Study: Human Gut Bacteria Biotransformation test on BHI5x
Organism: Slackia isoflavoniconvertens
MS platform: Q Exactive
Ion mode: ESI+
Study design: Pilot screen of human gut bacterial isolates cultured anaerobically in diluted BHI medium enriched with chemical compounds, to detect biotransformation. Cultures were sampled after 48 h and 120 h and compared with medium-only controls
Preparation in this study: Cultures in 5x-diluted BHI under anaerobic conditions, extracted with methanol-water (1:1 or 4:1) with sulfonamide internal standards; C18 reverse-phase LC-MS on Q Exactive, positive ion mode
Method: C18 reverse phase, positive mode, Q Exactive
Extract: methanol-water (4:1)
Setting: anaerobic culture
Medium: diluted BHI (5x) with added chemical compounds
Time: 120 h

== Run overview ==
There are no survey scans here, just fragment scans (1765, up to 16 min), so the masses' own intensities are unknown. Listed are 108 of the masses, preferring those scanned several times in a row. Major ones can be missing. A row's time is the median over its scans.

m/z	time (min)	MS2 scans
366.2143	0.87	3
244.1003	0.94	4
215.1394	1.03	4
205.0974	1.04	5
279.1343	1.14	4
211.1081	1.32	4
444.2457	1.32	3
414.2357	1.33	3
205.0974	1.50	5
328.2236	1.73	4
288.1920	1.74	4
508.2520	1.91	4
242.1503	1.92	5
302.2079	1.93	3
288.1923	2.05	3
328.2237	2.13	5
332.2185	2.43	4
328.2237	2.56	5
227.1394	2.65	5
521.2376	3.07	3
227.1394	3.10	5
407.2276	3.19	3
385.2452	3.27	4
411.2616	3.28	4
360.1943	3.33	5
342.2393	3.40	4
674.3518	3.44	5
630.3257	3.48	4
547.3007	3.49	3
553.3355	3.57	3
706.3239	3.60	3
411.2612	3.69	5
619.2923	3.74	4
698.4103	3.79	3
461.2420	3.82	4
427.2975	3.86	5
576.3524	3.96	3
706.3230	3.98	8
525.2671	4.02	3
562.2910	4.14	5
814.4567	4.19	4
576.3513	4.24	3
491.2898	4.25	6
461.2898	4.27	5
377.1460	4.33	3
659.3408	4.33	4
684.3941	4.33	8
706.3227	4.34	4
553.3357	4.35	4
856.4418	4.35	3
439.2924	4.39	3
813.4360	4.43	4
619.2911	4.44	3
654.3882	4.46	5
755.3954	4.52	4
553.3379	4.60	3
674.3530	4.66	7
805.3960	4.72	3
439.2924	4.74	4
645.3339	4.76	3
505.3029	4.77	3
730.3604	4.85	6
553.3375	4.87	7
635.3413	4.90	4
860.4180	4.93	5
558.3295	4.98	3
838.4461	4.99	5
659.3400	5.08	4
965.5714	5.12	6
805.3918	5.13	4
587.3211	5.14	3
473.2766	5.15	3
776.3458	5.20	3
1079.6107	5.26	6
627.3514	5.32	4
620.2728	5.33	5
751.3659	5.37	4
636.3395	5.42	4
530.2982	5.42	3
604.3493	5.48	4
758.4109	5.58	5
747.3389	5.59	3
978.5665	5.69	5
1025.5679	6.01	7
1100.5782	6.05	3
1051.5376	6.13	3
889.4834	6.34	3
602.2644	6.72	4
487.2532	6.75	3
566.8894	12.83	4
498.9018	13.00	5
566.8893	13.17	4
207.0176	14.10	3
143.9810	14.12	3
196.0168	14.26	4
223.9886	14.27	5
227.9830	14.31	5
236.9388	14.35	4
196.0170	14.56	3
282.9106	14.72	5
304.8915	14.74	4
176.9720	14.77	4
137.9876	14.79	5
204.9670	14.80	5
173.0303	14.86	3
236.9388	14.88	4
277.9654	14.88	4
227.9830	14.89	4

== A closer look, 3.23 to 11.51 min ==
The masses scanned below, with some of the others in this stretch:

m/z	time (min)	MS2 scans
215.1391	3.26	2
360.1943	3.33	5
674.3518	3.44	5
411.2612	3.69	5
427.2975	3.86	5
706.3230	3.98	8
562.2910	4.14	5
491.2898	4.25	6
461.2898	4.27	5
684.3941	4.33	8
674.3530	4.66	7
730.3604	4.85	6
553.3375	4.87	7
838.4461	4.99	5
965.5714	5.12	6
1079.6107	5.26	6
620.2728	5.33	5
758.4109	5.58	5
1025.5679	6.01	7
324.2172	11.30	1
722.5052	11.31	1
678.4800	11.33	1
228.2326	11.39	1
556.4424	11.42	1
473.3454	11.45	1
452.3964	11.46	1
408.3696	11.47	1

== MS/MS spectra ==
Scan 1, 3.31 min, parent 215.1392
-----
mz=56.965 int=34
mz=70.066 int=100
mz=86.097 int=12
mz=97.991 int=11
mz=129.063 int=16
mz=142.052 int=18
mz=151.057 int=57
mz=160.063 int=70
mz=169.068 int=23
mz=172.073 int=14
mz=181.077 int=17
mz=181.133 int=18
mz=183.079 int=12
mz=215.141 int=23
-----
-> [M+H]+ of C10H18N2O3; a weak lead is H-Pro-Val-OH, CC(C)C(NC(=O)C1CCCN1)C(=O)O or something close to it. Much of the strong signal is not assigned to this ion.

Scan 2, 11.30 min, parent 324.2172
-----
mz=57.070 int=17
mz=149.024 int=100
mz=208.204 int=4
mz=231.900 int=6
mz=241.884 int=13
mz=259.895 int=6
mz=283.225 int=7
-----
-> C18H30NO4+; most likely C18H26O4 as [M+NH4]+. No structure assigned. Confidence 0.98. Class: Benzene and substituted derivatives.
Peaks:
  m/z 57.070 C4H9+
  m/z 149.024 C8H5O3+
Possible structures for C18H26O4 [M+NH4]+ (probability):
  CC(C)CCCOC(=O)c1ccccc1C(=O)OCC(C)C, p=0.09
  1-O-hexyl 2-O-(2-methylpropyl) benzene-1,2-dicarboxylate, CCCCCCOC(=O)c1ccccc1C(=O)OCC(C)C, p=0.05
  other, p=0.86

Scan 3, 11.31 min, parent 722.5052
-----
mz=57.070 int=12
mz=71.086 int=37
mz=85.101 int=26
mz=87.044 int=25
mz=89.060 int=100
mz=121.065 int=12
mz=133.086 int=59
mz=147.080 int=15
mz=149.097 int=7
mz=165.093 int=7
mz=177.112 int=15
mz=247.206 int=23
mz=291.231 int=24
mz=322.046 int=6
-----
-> [M+NH4]+ of C37H68O12; a weak lead is CCCCCCCCCc1ccc(OCCOCCOCCOCCOCCOCCOCCOCCOCCOCCOCCO)cc1 or something close to it. Confidence 0.53.
Peaks:
  m/z 57.070 C4H9+
  m/z 71.086 C5H11+
  m/z 85.101 C6H13+
  m/z 87.044 C4H7O2+
  m/z 89.060 C4H9O2+
  m/z 121.065 C8H9O+
  m/z 133.086 C6H13O3+
  m/z 147.080 C10H11O+
  m/z 149.097 C10H13O+
  m/z 177.112 C8H17O4+
  m/z 247.206 C17H27O+
Possible structures for C37H68O12 [M+NH4]+ (probability):
  CCCCCCCCCc1ccc(OCCOCCOCCOCCOCCOCCOCCOCCOCCOCCOCCO)cc1, p=0.37
  CCCCCCC(C)(C)c1ccc(OCCOCCOCCOCCOCCOCCOCCOCCOCCOCCOCCO)cc1, p=0.11
  CCC(C)CCC(CC)c1ccc(OCCOCCOCCOCCOCCOCCOCCOCCOCCOCCOCCO)cc1, p=0.06
  other, p=0.46

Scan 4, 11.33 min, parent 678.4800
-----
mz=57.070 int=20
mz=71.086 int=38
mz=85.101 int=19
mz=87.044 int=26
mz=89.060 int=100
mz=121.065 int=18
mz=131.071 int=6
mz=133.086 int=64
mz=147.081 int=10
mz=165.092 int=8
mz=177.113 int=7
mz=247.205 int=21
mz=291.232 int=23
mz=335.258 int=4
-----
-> C35H68NO11+; most likely C35H64O11 as [M+NH4]+. No structure assigned. Confidence 0.99. Class: Phenol ethers.
Peaks:
  m/z 57.070 C4H9+
  m/z 71.086 C5H11+
  m/z 85.101 C6H13+
  m/z 87.044 C4H7O2+
  m/z 89.060 C4H9O2+
  m/z 121.065 C8H9O+
  m/z 131.071 C6H11O3+
  m/z 133.086 C6H13O3+
  m/z 147.081 C10H11O+
  m/z 165.092 C10H13O2+
  m/z 177.113 C8H17O4+
  m/z 247.205 C17H27O+
  m/z 291.232 C19H31O2+
  m/z 335.258 C21H35O3+
Possible structures for C35H64O11 [M+NH4]+ (probability):
  CCCCCCCCCc1ccc(OCCOCCOCCOCCOCCOCCOCCOCCOCCOCCO)cc1, p=0.29
  CCCCCCC(C)(C)c1ccc(OCCOCCOCCOCCOCCOCCOCCOCCOCCOCCO)cc1, p=0.14
  CC(C)C(C)CC(C)(C)c1ccc(OCCOCCOCCOCCOCCOCCOCCOCCOCCOCCO)cc1, p=0.06
  CC(C)CCCCCCc1ccc(OCCOCCOCCOCCOCCOCCOCCOCCOCCOCCO)cc1, p=0.03
  other, p=0.48

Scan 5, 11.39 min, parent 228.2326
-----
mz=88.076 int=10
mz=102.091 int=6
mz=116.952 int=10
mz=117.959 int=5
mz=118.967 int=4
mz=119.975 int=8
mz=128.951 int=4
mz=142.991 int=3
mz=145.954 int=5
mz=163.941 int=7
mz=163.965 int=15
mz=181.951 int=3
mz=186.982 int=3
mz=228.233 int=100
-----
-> Composition C14H30NO+; not identified further.

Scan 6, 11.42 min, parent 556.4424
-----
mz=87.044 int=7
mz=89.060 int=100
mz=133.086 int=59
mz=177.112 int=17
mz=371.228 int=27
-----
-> [M+NH4]+ of C28H58O9; probably Octaethylene glycol monododecyl ether, CCCCCCCCCCCCOCCOCCOCCOCCOCCOCCOCCOCCO or a near isomer. Confidence 0.74.
Peaks:
  m/z 87.044 C4H7O2+
  m/z 89.060 C4H9O2+
  m/z 133.086 C6H13O3+
  m/z 177.112 C8H17O4+
  m/z 371.228 C16H35O9+

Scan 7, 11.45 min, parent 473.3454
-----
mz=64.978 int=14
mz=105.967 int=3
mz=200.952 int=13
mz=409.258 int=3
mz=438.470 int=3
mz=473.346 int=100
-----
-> Ion formula probably C24H50NaO7+. This ion alone may not settle the call.

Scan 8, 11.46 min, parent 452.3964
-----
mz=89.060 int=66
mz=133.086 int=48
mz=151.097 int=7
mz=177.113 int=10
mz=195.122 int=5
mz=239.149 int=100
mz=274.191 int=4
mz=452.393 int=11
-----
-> [M+NH4]+ of C24H50O6; probably CCCCCCCCCCCCCCOCCOCCOCCOCCOCCO or a near isomer. Confidence 0.74.
Peaks:
  m/z 151.097 C6H15O4+
  m/z 195.122 C8H19O5+
  m/z 239.149 C10H23O6+
  m/z 452.393 C24H54NO6+ precursor

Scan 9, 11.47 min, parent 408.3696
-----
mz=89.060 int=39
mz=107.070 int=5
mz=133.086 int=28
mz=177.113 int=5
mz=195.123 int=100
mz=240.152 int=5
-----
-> C22H50NO5+; most likely C22H46O5 as [M+NH4]+. No structure assigned. Confidence 0.84.
Peaks:
  m/z 107.070 C4H11O3+
  m/z 195.123 C8H19O5+
Possible structures for C22H46O5 [M+NH4]+ (probability):
  2-[2-[2-(2-tetradecoxyethoxy)ethoxy]ethoxy]ethanol, CCCCCCCCCCCCCCOCCOCCOCCOCCO, p=0.30
  CCCCCCCCCCCCC(C)OCCOCCOCCOCCO (in silico), p=0.03
  other, p=0.67

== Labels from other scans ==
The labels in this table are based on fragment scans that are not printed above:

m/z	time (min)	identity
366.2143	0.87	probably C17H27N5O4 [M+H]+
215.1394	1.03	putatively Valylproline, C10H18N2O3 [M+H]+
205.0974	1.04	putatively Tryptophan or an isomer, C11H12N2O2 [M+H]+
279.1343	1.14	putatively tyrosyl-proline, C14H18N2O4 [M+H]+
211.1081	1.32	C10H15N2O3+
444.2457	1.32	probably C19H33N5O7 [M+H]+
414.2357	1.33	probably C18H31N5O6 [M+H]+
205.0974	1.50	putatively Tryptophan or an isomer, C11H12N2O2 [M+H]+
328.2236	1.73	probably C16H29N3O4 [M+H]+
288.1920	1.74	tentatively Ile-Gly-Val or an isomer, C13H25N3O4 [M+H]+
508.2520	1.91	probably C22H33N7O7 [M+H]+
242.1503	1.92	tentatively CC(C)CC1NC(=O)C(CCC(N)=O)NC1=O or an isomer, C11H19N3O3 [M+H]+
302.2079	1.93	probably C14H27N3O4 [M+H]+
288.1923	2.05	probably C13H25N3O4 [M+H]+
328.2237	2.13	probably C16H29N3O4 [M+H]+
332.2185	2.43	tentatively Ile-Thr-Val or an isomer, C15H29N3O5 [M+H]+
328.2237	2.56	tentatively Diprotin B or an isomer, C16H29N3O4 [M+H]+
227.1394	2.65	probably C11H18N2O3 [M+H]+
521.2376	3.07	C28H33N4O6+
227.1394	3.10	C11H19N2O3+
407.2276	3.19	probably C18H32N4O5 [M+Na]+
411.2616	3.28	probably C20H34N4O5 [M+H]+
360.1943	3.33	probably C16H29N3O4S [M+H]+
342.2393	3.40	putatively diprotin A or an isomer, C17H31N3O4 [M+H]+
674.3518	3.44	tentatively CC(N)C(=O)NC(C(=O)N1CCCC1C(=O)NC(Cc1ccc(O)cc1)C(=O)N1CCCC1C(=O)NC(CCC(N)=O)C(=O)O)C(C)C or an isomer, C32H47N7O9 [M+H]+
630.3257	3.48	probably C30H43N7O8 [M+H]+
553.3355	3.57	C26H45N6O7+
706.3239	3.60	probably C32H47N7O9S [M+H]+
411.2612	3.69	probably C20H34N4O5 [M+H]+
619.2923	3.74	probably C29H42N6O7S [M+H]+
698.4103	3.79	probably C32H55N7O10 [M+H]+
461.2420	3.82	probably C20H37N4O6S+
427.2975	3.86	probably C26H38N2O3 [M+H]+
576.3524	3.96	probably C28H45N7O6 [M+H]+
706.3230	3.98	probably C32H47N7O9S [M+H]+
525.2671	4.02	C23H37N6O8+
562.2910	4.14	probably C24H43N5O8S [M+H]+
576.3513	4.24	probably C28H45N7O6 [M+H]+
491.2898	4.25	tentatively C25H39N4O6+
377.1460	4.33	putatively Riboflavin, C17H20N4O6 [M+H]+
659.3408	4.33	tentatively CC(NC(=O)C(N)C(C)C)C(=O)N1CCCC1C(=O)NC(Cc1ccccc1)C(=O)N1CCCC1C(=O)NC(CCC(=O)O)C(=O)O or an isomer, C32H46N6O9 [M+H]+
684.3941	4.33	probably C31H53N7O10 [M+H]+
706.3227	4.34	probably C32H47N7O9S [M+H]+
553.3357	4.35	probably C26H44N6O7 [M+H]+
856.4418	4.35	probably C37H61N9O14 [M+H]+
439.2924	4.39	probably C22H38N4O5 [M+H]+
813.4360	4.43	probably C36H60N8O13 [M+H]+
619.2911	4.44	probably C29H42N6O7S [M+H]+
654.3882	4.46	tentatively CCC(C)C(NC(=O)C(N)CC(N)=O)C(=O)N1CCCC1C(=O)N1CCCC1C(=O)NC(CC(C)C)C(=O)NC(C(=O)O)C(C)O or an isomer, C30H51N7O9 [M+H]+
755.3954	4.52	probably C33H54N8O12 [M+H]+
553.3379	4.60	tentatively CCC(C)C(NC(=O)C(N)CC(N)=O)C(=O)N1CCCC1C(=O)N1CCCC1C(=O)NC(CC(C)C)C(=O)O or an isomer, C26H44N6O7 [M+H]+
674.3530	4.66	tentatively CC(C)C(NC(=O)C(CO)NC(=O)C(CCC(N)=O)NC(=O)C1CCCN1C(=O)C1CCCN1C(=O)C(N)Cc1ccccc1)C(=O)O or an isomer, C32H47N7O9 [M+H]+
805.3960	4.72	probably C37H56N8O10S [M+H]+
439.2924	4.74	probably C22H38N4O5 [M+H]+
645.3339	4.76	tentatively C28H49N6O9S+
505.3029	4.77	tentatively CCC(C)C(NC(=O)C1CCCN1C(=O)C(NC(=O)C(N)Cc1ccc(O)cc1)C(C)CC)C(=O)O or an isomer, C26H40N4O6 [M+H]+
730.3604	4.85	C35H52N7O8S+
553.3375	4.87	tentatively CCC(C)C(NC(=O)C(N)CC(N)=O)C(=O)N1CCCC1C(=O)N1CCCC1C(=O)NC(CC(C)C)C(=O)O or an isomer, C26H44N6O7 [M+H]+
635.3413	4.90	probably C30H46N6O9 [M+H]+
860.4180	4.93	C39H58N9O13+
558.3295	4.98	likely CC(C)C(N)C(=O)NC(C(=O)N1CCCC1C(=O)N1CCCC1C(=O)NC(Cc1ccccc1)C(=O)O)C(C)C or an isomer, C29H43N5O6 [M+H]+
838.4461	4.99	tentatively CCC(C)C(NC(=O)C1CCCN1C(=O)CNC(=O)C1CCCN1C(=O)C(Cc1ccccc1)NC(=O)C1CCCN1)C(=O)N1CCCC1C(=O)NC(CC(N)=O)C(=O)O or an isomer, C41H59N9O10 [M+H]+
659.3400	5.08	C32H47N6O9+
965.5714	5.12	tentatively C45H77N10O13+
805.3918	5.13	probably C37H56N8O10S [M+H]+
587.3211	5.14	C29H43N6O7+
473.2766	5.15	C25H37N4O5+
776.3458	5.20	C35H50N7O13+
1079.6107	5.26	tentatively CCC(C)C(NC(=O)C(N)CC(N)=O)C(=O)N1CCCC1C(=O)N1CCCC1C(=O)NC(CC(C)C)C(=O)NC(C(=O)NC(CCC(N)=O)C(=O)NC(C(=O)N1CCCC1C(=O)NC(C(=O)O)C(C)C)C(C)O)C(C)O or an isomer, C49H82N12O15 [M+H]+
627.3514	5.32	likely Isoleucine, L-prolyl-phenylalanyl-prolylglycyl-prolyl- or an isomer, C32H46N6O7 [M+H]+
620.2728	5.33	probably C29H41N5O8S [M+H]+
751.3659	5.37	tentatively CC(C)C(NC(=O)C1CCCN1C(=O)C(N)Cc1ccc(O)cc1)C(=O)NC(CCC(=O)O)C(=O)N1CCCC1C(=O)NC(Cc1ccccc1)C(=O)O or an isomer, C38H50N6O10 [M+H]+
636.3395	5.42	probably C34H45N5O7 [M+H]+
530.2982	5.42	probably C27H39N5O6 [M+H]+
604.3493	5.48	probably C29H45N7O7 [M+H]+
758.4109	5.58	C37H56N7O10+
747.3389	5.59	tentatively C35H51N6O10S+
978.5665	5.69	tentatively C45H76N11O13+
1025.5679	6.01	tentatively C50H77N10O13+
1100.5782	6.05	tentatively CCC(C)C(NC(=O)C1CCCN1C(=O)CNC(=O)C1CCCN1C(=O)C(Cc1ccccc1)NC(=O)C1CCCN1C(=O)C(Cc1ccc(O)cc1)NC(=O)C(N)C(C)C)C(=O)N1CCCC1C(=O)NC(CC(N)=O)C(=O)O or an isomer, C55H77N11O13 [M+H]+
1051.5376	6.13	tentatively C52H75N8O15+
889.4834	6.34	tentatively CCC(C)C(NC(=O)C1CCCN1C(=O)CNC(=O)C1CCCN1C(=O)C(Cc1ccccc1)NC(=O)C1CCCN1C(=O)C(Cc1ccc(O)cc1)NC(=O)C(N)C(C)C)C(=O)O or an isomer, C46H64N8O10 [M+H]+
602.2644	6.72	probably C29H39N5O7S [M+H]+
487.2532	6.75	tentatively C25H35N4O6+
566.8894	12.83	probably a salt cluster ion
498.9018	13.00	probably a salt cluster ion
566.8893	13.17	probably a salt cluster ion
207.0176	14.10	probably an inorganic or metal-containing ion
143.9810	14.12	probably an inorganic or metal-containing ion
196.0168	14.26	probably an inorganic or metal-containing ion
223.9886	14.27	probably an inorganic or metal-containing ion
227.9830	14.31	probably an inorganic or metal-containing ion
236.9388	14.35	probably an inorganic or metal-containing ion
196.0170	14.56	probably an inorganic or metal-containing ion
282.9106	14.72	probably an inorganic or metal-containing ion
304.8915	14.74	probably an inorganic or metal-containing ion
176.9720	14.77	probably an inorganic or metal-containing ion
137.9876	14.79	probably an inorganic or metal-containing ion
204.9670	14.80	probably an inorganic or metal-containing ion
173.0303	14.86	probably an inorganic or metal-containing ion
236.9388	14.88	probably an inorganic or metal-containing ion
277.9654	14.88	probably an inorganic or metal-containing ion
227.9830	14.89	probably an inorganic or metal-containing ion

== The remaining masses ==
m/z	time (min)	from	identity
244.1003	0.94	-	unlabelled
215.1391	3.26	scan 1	tentatively H-Pro-Val-OH or an isomer, C10H18N2O3 [M+H]+ (the spectrum may be mixed)
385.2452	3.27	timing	probably [M+H]+ of the molecule that gives 407.2276 (C18H32N4O5)
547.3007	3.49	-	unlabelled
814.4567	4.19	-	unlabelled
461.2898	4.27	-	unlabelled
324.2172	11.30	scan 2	probably C18H26O4 [M+NH4]+
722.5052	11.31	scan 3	tentatively CCCCCCCCCc1ccc(OCCOCCOCCOCCOCCOCCOCCOCCOCCOCCOCCO)cc1 or an isomer, C37H68O12 [M+NH4]+, usually a lab contaminant
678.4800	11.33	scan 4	probably C35H64O11 [M+NH4]+, in a PEG-type series, so probably a contaminant
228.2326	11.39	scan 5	probably C14H30NO+
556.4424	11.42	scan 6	likely Octaethylene glycol monododecyl ether or an isomer, C28H58O9 [M+NH4]+, usually a lab contaminant
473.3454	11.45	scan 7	tentatively C24H50NaO7+
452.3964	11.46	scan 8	likely CCCCCCCCCCCCCCOCCOCCOCCOCCOCCO or an isomer, C24H50O6 [M+NH4]+, usually a lab contaminant
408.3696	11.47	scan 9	probably C22H46O5 [M+NH4]+

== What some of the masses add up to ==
- At 3.19 min, 2 masses probably come from one molecule, C18H32N4O5: 407.2276 [M+Na]+ and 385.2452 [M+H]+.